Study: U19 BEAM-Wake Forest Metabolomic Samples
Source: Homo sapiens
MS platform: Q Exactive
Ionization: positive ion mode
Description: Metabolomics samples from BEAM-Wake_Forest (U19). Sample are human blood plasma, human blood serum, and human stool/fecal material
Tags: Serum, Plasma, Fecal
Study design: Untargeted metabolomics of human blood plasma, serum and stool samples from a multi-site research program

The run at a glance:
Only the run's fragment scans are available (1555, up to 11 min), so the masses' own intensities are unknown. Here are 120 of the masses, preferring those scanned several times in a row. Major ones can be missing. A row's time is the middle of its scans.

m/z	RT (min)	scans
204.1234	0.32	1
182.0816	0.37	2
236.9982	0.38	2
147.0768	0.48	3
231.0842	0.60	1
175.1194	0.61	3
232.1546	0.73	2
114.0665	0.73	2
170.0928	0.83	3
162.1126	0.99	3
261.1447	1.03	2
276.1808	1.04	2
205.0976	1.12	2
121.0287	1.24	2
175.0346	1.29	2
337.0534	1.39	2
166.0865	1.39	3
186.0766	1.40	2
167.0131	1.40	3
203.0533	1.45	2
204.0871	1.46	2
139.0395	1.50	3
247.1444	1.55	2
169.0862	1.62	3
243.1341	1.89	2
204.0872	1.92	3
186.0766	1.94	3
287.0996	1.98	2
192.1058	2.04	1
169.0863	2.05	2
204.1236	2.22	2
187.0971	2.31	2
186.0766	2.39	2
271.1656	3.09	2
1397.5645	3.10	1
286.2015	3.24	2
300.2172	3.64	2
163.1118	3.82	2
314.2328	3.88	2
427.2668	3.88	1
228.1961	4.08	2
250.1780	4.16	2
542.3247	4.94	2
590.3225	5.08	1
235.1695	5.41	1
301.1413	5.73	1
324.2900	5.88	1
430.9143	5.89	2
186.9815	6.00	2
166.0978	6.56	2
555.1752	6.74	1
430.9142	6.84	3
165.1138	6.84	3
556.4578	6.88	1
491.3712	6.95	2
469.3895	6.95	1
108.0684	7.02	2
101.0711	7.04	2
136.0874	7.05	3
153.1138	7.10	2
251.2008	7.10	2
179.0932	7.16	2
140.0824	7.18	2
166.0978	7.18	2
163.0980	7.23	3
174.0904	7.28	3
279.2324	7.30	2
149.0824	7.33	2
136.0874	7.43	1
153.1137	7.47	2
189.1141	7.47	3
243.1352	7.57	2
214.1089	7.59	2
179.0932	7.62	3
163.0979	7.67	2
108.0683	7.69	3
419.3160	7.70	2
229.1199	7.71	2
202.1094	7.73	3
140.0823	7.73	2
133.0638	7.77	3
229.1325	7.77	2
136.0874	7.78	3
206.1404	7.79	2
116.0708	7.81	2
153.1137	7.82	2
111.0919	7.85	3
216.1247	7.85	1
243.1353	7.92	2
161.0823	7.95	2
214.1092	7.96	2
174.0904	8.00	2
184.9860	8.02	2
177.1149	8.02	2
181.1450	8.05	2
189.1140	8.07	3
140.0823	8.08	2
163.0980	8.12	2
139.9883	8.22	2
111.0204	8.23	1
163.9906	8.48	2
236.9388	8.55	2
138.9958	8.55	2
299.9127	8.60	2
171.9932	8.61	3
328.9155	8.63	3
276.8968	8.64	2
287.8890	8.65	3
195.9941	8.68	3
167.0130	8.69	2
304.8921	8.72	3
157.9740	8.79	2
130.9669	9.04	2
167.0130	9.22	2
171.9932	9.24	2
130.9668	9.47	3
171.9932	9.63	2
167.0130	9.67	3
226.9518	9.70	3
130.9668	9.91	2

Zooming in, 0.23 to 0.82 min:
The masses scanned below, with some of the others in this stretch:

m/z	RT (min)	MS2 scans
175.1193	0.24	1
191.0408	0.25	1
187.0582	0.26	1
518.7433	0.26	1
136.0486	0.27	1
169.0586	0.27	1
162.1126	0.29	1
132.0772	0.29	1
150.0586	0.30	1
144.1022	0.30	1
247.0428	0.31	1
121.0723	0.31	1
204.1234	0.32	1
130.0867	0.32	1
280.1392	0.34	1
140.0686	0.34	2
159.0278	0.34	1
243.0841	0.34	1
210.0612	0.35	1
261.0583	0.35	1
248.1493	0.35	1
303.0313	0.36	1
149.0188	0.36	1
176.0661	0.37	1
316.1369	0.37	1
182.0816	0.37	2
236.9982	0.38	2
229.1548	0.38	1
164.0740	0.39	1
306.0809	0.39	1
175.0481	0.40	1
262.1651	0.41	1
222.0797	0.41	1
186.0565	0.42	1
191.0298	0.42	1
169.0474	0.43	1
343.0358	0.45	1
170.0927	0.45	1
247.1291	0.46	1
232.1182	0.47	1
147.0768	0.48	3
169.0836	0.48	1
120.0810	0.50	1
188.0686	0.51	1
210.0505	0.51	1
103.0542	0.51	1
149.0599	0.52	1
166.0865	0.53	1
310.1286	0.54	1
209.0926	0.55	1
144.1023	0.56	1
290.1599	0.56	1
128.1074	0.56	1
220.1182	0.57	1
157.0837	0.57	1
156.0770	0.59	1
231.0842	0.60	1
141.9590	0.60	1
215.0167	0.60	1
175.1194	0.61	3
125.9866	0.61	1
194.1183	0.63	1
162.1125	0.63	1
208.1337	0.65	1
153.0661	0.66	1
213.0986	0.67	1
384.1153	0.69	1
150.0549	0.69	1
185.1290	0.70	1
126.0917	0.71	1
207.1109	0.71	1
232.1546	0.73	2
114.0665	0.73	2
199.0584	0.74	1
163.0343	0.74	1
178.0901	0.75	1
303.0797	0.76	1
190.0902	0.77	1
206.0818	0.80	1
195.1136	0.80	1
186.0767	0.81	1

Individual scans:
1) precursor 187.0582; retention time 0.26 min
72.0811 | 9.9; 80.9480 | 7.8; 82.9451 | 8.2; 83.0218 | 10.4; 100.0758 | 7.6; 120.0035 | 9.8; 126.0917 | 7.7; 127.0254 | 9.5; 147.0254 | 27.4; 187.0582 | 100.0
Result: No formula scored well. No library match.

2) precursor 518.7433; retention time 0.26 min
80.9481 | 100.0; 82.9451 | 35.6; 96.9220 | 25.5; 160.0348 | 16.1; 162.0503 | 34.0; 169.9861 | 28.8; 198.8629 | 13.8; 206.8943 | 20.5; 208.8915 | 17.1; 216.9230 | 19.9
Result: Reads as inorganic or metal-containing ion. Confidence 0.80.

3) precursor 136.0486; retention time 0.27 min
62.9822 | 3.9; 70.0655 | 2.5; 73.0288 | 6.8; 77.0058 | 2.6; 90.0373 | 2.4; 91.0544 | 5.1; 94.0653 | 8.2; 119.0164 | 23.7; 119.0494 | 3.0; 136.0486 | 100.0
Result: By mass alone: 73.0288 C3H5O2+. No formula scored well. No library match.

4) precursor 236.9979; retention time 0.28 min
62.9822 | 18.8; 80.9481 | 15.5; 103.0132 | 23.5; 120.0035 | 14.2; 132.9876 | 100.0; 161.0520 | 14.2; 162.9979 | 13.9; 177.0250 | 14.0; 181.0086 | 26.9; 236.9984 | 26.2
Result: Reads as inorganic or metal-containing ion. This scan alone may not settle the call. Confidence 0.78.

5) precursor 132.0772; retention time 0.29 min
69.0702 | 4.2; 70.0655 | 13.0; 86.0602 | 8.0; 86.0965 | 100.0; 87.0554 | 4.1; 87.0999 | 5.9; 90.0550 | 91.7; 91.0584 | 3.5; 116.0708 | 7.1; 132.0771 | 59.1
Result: Likely Creatine, CN(CC(=O)O)C(=N)N (C4H9N3O2, [M+H]+).

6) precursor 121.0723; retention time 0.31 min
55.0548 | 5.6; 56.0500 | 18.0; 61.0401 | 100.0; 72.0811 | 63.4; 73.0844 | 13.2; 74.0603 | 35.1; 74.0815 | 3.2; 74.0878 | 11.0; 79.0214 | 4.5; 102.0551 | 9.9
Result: Tentative composition C2H9N4O2+. This scan alone may not settle the call. Some main peaks are unassigned, so the spectrum may be mixed.

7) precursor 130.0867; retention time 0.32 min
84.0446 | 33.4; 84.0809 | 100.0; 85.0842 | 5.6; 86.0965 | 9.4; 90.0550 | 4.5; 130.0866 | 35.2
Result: Tentatively Pipecolic acid, O=C(O)C1CCCCN1 (C6H11NO2, [M+H]+). Confidence 0.69. Class: Carboxylic acids and derivatives.
Ranked candidates for C6H11NO2 [M+H]+: Pipecolic acid, O=C(O)C1CCCCN1 (0.69); something else (0.31)
Peak assignments: 84.0446 = C4H6NO+ loss of C2H6O; 84.0809 = C5H10N+ loss of CH2O2; 86.0965 = C5H12N+ loss of CO2; 90.0550 = C3H8NO2+ loss of C3H4; 130.0866 = C6H12NO2+ precursor

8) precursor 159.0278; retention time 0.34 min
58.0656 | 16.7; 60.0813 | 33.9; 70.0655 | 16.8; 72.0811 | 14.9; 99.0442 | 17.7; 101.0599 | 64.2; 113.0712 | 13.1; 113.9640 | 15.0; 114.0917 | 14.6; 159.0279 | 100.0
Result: Tentative composition C5H4N4NaO+. This ion alone may not settle the call. Some main peaks are unassigned, so the spectrum may be mixed.

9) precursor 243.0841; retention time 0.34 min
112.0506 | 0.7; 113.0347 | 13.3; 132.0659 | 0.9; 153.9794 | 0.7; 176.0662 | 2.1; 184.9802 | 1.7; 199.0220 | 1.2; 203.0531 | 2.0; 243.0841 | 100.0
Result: Tentative composition C9H16NaO6+. This ion alone may not settle the call.

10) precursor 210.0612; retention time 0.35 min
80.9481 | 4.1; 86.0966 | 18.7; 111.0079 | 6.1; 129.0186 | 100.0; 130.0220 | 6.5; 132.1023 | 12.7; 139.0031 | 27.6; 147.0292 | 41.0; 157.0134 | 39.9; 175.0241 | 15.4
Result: C6H8O7, seen as [M+NH4]+; assigned to Citric acid, O=C(O)CC(O)(CC(=O)O)C(=O)O. Confidence 0.91. Class: Carboxylic acids and derivatives.
Ranked candidates for C6H8O7 [M+NH4]+: Citric acid, O=C(O)CC(O)(CC(=O)O)C(=O)O (0.91); something else (0.09)
Peak assignments: 111.0079 = C5H3O3+; 129.0186 = C5H5O4+; 147.0292 = C5H7O5+ loss of CH5NO2; 157.0134 = C6H5O5+ loss of 2 H2O + NH3; 175.0241 = C6H7O6+ loss of H2O + NH3

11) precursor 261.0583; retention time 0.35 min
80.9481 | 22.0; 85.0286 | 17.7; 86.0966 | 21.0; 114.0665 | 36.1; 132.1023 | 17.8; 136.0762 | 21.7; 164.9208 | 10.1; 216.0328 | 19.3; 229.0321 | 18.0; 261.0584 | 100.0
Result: Losses from the precursor: CH4O to 229.0321. By mass alone: 114.0665 C4H8N3O+, 85.0286 C4H5O2+. No formula scored well. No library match.

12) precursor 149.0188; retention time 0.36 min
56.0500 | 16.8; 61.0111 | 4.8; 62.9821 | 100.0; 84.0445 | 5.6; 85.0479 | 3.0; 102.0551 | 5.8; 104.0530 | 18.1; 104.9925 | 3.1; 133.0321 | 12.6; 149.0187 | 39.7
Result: No formula scored well. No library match.

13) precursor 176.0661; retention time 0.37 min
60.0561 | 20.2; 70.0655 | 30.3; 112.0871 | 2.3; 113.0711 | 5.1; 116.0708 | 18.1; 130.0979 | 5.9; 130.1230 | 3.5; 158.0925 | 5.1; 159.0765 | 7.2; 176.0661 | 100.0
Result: By mass alone: 113.0711 C5H9N2O+. No formula scored well. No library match.

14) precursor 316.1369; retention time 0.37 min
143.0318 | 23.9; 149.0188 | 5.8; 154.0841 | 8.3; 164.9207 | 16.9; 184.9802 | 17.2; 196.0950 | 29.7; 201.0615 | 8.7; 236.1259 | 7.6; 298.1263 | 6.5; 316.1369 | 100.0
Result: Ion C12H23NNaO7+, likely [M+Na]+ of C12H23NO7; structure open. Confidence 0.94. Class: Carboxylic acids and derivatives.
Ranked candidates for C12H23NO7 [M+Na]+: CC(C)CC(NC(C=O)C(O)C(O)C(O)CO)C(=O)O (0.09); CCC(C)C(NC(C=O)C(O)C(O)C(O)CO)C(=O)O (in silico) (0.08); something else (0.83)
Peak assignments: 143.0318 = C4H8NaO4+ loss of C8H15NO3; 154.0841 = C6H13NNaO2+ loss of C6H10O5; 196.0950 = C8H15NNaO3+ loss of C4H8O4; 236.1259 = C11H19NNaO3+ loss of CH4O4; 298.1263 = C12H21NNaO6+ loss of H2O; 316.1369 = C12H23NNaO7+ precursor

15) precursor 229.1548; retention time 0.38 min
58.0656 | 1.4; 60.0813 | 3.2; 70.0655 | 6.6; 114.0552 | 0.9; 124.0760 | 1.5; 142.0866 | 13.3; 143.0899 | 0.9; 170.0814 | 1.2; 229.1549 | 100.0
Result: Likely Tmap, CC(C(=O)N1CCCC1C(=O)[O-])[N+](C)(C)C (C11H21N2O3, [M]+). Confidence 0.71. Class: Carboxylic acids and derivatives.
Ranked candidates for C11H20N2O3 [M]+: Tmap, CC(C(=O)N1CCCC1C(=O)[O-])[N+](C)(C)C (0.71); something else (0.29)
Peak assignments: 58.0656 = C3H8N+ loss of C8H13NO3; 60.0813 = C3H10N+ protonated trimethylamine; 70.0655 = C4H8N+ pyrrolinium (proline/pyrrolidine immonium); 114.0552 = C5H8NO2+ loss of C6H13NO; 124.0760 = C7H10NO+ loss of C4H11NO2; 142.0866 = C7H12NO2+ loss of C4H9NO; 170.0814 = C8H12NO3+ loss of C3H9N; 229.1549 = C11H21N2O3+ precursor

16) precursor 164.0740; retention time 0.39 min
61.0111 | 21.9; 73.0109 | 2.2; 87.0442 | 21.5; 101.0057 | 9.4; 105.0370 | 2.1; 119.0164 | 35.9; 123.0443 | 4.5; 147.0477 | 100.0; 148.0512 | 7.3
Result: The ion is C6H14NO2S+. Confidence 1.00. Class: Carboxylic acids and derivatives.
Peak assignments: 61.0111 = C2H5S+ loss of C4H9NO2; 87.0442 = C4H7O2+ loss of C2H7NS; 101.0057 = C4H5OS+; 119.0164 = C4H7O2S+ loss of C2H7N; 147.0477 = C6H11O2S+ loss of NH3

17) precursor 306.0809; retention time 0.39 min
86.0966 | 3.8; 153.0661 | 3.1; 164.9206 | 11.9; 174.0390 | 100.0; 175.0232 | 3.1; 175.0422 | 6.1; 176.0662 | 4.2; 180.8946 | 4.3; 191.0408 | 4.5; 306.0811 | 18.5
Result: Ion C10H13N5NaO5+, likely [M+Na]+ of C10H13N5O5; structure open. Confidence 0.92.
Ranked candidates for C10H13N5O5 [M+Na]+: Guanosine, Nc1nc2c(ncn2C2OC(CO)C(O)C2O)c(=O)[nH]1 (0.26); Nc1c2ncn(C3OC(CO)C(O)C3O)c2nc[n+]1[O-] (0.03); something else (0.71)
Peak assignments: 174.0390 = C5H5N5NaO+ loss of C5H8O4; 176.0662 = C5H10N3O4+ loss of C5H3N2NaO; 191.0408 = C4H7N4O5+ loss of C6H6NNa; 306.0811 = C10H13N5NaO5+ precursor

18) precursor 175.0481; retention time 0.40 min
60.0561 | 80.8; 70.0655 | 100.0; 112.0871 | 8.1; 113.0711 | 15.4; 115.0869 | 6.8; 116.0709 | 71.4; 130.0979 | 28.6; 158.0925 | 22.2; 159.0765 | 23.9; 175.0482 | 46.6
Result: The ion is C7H8N2NaO2+. This ion alone may not settle the call.

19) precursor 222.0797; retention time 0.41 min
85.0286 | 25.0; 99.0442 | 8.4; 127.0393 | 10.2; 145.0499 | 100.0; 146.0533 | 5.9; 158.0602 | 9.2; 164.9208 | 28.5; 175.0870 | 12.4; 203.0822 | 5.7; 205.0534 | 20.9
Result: Losses from the precursor: NH3 to 205.0534. Candidate ion formulas, none certain: C8H16NO4S+, score 0.79. If right, neutral C8H15NO4S, [M+H]+. If C8H16NO4S+: assigned product ions: 205.0534 C8H13O4S+, 145.0499 C6H9O4+, 127.0393 C6H7O3+, 99.0442 C5H7O2+, 85.0286 C4H5O2+. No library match.

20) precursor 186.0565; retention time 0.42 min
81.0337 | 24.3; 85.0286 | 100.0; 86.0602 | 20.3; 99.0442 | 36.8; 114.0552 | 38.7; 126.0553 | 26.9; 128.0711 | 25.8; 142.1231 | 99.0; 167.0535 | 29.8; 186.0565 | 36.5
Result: Ion C6H13NNaO2S+, likely [M+Na]+ of C6H13NO2S; structure open. This ion alone may not settle the call. Confidence 0.74.
Peak assignments: 81.0337 = C5H5O+; 85.0286 = C4H5O2+; 86.0602 = C4H8NO+ loss of C2H5NaOS; 99.0442 = C5H7O2+; 114.0552 = C5H8NO2+; 128.0711 = C6H10NO2+; 186.0565 = C6H13NNaO2S+ precursor

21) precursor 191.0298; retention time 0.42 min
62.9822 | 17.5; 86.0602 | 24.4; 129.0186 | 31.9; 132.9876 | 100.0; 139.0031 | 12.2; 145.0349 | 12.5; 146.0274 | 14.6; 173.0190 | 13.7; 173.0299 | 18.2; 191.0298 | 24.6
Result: Losses from the precursor: H2O to 173.0190. No formula scored well. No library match.

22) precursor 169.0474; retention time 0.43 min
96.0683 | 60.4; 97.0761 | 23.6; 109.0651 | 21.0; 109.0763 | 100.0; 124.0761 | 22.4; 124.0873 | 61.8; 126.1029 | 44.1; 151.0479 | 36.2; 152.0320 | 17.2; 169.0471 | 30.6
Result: Tentative composition C6H10NaO4+. Some main peaks are unassigned, so the spectrum may be mixed.

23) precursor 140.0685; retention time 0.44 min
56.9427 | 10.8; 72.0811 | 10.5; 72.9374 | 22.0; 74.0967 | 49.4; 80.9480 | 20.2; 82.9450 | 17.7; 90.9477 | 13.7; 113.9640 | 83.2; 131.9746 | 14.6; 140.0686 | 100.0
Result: Reads as inorganic or metal-containing ion. This scan alone may not settle the call. Confidence 0.78.

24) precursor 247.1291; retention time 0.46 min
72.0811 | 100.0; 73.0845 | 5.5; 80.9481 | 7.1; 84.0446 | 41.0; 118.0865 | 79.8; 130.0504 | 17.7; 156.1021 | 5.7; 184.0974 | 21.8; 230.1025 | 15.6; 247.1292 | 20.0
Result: Likely gamma-glutamylvaline, CC(C)C(NC(=O)CCC(N)C(=O)O)C(=O)O (C10H18N2O5, [M+H]+). Confidence 0.70. Class: Carboxylic acids and derivatives.
Ranked candidates for C10H18N2O5 [M+H]+: gamma-glutamylvaline, CC(C)C(NC(=O)CCC(N)C(=O)O)C(=O)O (0.70); 2-amino-5-[[(1S)-1-carboxybutyl]amino]-5-oxopentanoic acid, CCCC(NC(=O)CCC(N)C(=O)O)C(=O)O (0.04); something else (0.26)
Peak assignments: 72.0811 = C4H10N+ valine immonium; 84.0446 = C4H6NO+ loss of C6H13NO4; 118.0865 = C5H12NO2+ from *NC(C(=O)O)C(C)C; 130.0504 = C5H8NO3+ from *C(=O)CCC(N)C(=O)O; 156.1021 = C8H14NO2+ loss of C2H5NO3; 184.0974 = C9H14NO3+ loss of CH5NO2; 230.1025 = C10H16NO5+ loss of NH3; 247.1292 = C10H19N2O5+ precursor

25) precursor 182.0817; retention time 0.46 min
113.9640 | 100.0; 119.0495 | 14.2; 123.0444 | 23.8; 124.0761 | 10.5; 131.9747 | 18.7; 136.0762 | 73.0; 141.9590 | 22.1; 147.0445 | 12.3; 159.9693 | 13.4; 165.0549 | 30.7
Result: The ion is C9H12NO3+. Confidence 1.00. Class: Carboxylic acids and derivatives.
Peak assignments: 119.0495 = C8H7O+ loss of CH5NO2; 123.0444 = C7H7O2+ loss of C2H5NO; 124.0761 = C7H10NO+ loss of C2H2O2; 136.0762 = C8H10NO+ loss of CH2O2; 147.0445 = C9H7O2+ loss of H2O + NH3; 165.0549 = C9H9O3+ loss of NH3

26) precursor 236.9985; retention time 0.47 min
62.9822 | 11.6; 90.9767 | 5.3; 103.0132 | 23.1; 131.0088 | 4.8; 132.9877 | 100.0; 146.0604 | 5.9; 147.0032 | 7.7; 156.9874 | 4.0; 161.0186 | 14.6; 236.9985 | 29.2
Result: Elutes with scan 10, and together they fit one molecule, C6H8O7, as [M+NH4]+ there and [M+2Na-H]+ here. From this scan alone: Reads as inorganic or metal-containing ion. This scan alone may not settle the call. Confidence 0.78.

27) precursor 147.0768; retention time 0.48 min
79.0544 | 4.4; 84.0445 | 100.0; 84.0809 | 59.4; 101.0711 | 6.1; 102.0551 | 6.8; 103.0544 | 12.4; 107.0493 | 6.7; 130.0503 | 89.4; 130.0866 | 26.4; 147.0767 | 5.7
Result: Likely Glutamine, NC(=O)CCC(N)C(=O)O (C5H10N2O3, [M+H]+). Confidence 0.89. Class: Carboxylic acids and derivatives.
Ranked candidates for C5H10N2O3 [M+H]+: Glutamine, NC(=O)CCC(N)C(=O)O (0.89); something else (0.11)
Peak assignments: 84.0445 = C4H6NO+ loss of CH5NO2; 101.0711 = C4H9N2O+ loss of CH2O2; 102.0551 = C4H8NO2+ loss of CH3NO; 130.0503 = C5H8NO3+ loss of NH3; 147.0767 = C5H11N2O3+ precursor

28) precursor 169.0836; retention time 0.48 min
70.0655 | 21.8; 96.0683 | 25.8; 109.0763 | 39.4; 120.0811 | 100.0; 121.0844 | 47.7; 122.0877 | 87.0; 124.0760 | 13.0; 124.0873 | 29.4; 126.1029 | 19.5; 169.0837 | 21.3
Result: Tentative composition C5H9N6O+. This ion alone may not settle the call. Some main peaks are unassigned, so the spectrum may be mixed.

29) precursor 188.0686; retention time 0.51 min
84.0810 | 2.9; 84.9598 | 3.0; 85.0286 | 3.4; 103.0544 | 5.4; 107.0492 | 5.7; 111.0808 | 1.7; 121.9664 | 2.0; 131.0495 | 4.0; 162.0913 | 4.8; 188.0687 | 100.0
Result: The ion is C9H11NNaO2+. This ion alone may not settle the call. Confidence 0.95.
Peak assignments: 84.0810 = C5H10N+ loss of C4HNaO2; 85.0286 = C4H5O2+ loss of C5H6NNa; 103.0544 = C8H7+ loss of CH4NNaO2; 107.0492 = C7H7O+ loss of C2H4NNaO; 111.0808 = C7H11O+ loss of C2NNaO; 131.0495 = C9H7O+; 188.0687 = C9H11NNaO2+ precursor

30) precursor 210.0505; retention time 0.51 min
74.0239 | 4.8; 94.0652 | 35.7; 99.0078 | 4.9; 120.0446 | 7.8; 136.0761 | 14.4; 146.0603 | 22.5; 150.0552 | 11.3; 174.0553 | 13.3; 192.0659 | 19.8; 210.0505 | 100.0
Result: By mass alone: 99.0078 C4H3O3+, 74.0239 C2H4NO2+. No formula scored well. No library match.

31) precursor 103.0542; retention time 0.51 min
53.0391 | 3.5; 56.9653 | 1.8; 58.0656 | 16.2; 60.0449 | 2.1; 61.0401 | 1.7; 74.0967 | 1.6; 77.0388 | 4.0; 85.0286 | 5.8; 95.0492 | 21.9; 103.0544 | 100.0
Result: Tentative composition C8H7+. This ion alone may not settle the call.

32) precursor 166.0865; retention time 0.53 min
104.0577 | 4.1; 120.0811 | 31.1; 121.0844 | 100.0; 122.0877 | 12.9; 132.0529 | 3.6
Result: The ion is C9H12NO2+. Some main peaks are unassigned, so the spectrum may be mixed.

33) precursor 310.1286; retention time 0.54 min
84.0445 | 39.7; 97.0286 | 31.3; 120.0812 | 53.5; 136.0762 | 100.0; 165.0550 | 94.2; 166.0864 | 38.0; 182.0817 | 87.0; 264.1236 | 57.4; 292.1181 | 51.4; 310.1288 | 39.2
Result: The ion is C15H20NO6+. Confidence 0.97. Class: Carboxylic acids and derivatives.
Peak assignments: 84.0445 = C4H6NO+; 97.0286 = C5H5O2+; 120.0812 = C8H10N+ loss of C7H10O6; 136.0762 = C8H10NO+ loss of C7H10O5; 165.0550 = C9H9O3+ loss of C6H11NO3; 166.0864 = C9H12NO2+ loss of C6H8O4; 182.0817 = C9H12NO3+ loss of C6H8O3; 264.1236 = C14H18NO4+ loss of CH2O2; 292.1181 = C15H18NO5+ loss of H2O; 310.1288 = C15H20NO6+ precursor

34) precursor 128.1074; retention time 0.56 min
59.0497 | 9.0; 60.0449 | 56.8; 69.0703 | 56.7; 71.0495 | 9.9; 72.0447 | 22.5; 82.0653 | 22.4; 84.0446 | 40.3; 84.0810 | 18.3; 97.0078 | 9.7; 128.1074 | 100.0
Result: Tentative composition C7H14NO+. Confidence 0.71.
Peak assignments: 59.0497 = C3H7O+ loss of C4H7N; 60.0449 = C2H6NO+ loss of C5H8; 69.0703 = C5H9+ loss of C2H5NO; 71.0495 = C4H7O+ loss of C3H7N; 72.0447 = C3H6NO+ loss of C4H8; 82.0653 = C5H8N+ loss of C2H6O; 84.0446 = C4H6NO+ loss of C3H8; 84.0810 = C5H10N+ loss of C2H4O; 128.1074 = C7H14NO+ precursor

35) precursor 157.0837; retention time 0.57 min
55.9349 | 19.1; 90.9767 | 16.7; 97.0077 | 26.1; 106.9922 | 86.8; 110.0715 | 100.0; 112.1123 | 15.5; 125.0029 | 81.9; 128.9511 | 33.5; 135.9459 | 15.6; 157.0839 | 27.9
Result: Tentative composition C6H14NaO3+. This scan alone may not settle the call. Some main peaks are unassigned, so the spectrum may be mixed.

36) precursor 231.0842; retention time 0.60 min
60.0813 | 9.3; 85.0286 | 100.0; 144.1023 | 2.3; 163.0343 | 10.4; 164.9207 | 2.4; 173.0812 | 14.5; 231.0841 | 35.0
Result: Ion C8H16NaO6+, likely [M+Na]+ of C8H16O6; structure open. This scan alone may not settle the call. Confidence 0.75.
Ranked candidates for C8H16O6 [M+Na]+: Eleutheroside C, CCOC1OC(CO)C(O)C(O)C1O (0.12); 2-(2-hydroxyethoxy)-6-methyloxane-3,4,5-triol, CC1OC(OCCO)C(O)C(O)C1O (0.03); something else (0.85)
Peak assignments: 85.0286 = C4H5O2+; 173.0812 = C8H13O4+; 231.0841 = C8H16NaO6+ precursor

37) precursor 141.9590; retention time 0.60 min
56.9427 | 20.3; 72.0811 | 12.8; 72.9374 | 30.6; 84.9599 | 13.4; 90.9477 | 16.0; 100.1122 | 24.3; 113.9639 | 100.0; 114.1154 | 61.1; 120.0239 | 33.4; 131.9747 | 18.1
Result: Reads as inorganic or metal-containing ion. Confidence 0.80.

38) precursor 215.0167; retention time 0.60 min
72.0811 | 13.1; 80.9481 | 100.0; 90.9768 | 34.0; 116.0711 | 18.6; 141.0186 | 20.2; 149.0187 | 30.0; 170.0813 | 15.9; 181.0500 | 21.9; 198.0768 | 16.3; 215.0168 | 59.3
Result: Reads as inorganic or metal-containing ion. This scan alone may not settle the call. Confidence 0.78.

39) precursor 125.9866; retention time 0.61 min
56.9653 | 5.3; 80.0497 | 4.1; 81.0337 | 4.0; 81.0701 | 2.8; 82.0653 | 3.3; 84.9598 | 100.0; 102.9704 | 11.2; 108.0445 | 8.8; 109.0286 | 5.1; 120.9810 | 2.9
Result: Reads as calcium adduct ion (CaC3H4NO2+). Confidence 0.65.

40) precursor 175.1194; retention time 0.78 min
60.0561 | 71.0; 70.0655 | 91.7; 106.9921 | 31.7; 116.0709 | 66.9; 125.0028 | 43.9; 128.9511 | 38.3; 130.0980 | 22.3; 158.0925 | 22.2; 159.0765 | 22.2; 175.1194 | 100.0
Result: Likely Arginine, NC(N)=NCCCC(N)C(=O)O (C6H14N4O2, [M+H]+). Confidence 0.82. Class: Carboxylic acids and derivatives.
Ranked candidates for C6H14N4O2 [M+H]+: Arginine, NC(N)=NCCCC(N)C(=O)O (0.82); something else (0.18)
Peak assignments: 70.0655 = C4H8N+ loss of C2H7N3O2; 116.0709 = C5H10NO2+ from *CCCC(N)C(=O)O; 130.0980 = C5H12N3O+ loss of CH3NO; 158.0925 = C6H12N3O2+ loss of NH3; 175.1194 = C6H15N4O2+ precursor

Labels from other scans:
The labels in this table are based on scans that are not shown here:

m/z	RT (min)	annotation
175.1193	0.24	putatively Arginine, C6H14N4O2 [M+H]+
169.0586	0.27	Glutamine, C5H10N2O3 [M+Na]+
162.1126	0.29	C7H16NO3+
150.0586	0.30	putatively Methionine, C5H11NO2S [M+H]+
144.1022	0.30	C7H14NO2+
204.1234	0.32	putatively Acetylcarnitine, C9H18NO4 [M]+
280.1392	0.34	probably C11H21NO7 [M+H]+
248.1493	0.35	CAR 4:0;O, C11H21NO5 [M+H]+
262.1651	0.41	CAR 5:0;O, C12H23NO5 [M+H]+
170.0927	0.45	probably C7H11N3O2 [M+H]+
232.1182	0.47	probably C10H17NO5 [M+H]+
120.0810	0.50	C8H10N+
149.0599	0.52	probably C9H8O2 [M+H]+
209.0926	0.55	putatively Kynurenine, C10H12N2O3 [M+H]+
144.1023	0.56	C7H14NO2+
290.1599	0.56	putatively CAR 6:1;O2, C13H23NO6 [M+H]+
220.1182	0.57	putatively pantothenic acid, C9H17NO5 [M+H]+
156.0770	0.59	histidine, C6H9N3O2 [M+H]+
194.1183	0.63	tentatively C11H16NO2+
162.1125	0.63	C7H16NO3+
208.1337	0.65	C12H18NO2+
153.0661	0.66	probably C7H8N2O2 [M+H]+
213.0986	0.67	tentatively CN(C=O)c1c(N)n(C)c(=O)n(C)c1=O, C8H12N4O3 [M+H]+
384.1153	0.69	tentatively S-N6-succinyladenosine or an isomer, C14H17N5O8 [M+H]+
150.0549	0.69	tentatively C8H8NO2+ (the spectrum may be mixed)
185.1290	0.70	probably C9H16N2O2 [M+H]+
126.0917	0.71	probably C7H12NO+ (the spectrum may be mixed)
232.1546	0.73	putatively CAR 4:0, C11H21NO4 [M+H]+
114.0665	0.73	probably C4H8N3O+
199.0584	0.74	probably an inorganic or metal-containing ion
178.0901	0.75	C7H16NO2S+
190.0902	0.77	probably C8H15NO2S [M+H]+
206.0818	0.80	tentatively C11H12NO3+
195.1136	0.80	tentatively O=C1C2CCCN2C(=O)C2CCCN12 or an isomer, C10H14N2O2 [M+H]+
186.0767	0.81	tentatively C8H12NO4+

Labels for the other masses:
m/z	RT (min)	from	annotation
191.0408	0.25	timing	probably [M+2Na-H]+ of the molecule that gives 169.0586 (Glutamine)
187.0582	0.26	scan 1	unknown
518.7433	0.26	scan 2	probably an inorganic or metal-containing ion
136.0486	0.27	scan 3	unknown
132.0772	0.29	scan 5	likely Creatine, C4H9N3O2 [M+H]+
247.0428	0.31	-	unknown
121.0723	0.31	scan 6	tentatively C2H9N4O2+ (the spectrum may be mixed)
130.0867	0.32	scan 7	tentatively Pipecolic acid, C6H11NO2 [M+H]+
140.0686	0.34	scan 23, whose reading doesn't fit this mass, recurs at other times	unknown (perhaps background, or a peak's tail)
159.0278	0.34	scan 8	tentatively C5H4N4NaO+ (the spectrum may be mixed)
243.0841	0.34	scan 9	tentatively C9H16NaO6+
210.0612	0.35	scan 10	Citric acid, C6H8O7 [M+NH4]+
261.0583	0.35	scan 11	unknown
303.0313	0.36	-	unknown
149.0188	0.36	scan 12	unknown
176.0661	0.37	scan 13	unknown
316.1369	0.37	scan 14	probably C12H23NO7 [M+Na]+
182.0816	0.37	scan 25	C9H12NO3+
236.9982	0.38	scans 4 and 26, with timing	probably [M+2Na-H]+ of the molecule that gives 210.0612 (Citric acid)
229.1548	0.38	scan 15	likely Tmap, C11H21N2O3 [M]+
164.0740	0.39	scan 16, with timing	probably [M+H]+ of the molecule that gives 186.0565 (C6H13NO2S)
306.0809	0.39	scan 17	probably C10H13N5O5 [M+Na]+
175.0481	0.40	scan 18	probably C7H8N2NaO2+
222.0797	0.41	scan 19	unknown
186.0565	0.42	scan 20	probably C6H13NO2S [M+Na]+
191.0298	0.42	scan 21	unknown
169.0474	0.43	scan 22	tentatively C6H10NaO4+ (the spectrum may be mixed)
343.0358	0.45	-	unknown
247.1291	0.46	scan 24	likely gamma-glutamylvaline, C10H18N2O5 [M+H]+
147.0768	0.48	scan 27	likely Glutamine, C5H10N2O3 [M+H]+
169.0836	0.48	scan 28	tentatively C5H9N6O+ (the spectrum may be mixed)
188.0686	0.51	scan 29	probably C9H11NNaO2+
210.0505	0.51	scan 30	unknown
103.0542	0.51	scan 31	tentatively C8H7+
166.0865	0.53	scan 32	probably C9H12NO2+ (the spectrum may be mixed)
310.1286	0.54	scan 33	C15H20NO6+
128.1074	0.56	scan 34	tentatively C7H14NO+
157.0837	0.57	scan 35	tentatively C6H14NaO3+ (the spectrum may be mixed)
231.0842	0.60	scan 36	probably C8H16O6 [M+Na]+
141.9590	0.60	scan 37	probably an inorganic or metal-containing ion
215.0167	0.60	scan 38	probably an inorganic or metal-containing ion
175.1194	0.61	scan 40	likely Arginine, C6H14N4O2 [M+H]+
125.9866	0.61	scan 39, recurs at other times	probably a calcium adduct ion (perhaps background, or a peak's tail)
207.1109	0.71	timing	probably [M+Na]+ of the molecule that gives 185.1290 (C9H16N2O2)
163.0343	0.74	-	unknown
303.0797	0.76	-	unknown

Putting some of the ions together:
- At 0.27 min, 2 masses probably come from one molecule, Glutamine (C5H10N2O3): 169.0586 [M+Na]+ and 191.0408 [M+2Na-H]+.
- At 0.35 min, 2 masses probably come from one molecule, Citric acid (C6H8O7): 210.0612 [M+NH4]+ and 236.9982 [M+2Na-H]+.
- At 0.42 min, 2 masses probably come from one molecule, C6H13NO2S: 186.0565 [M+Na]+ and 164.0740 [M+H]+.
- At 0.70 min, 2 masses probably come from one molecule, C9H16N2O2: 185.1290 [M+H]+ and 207.1109 [M+Na]+.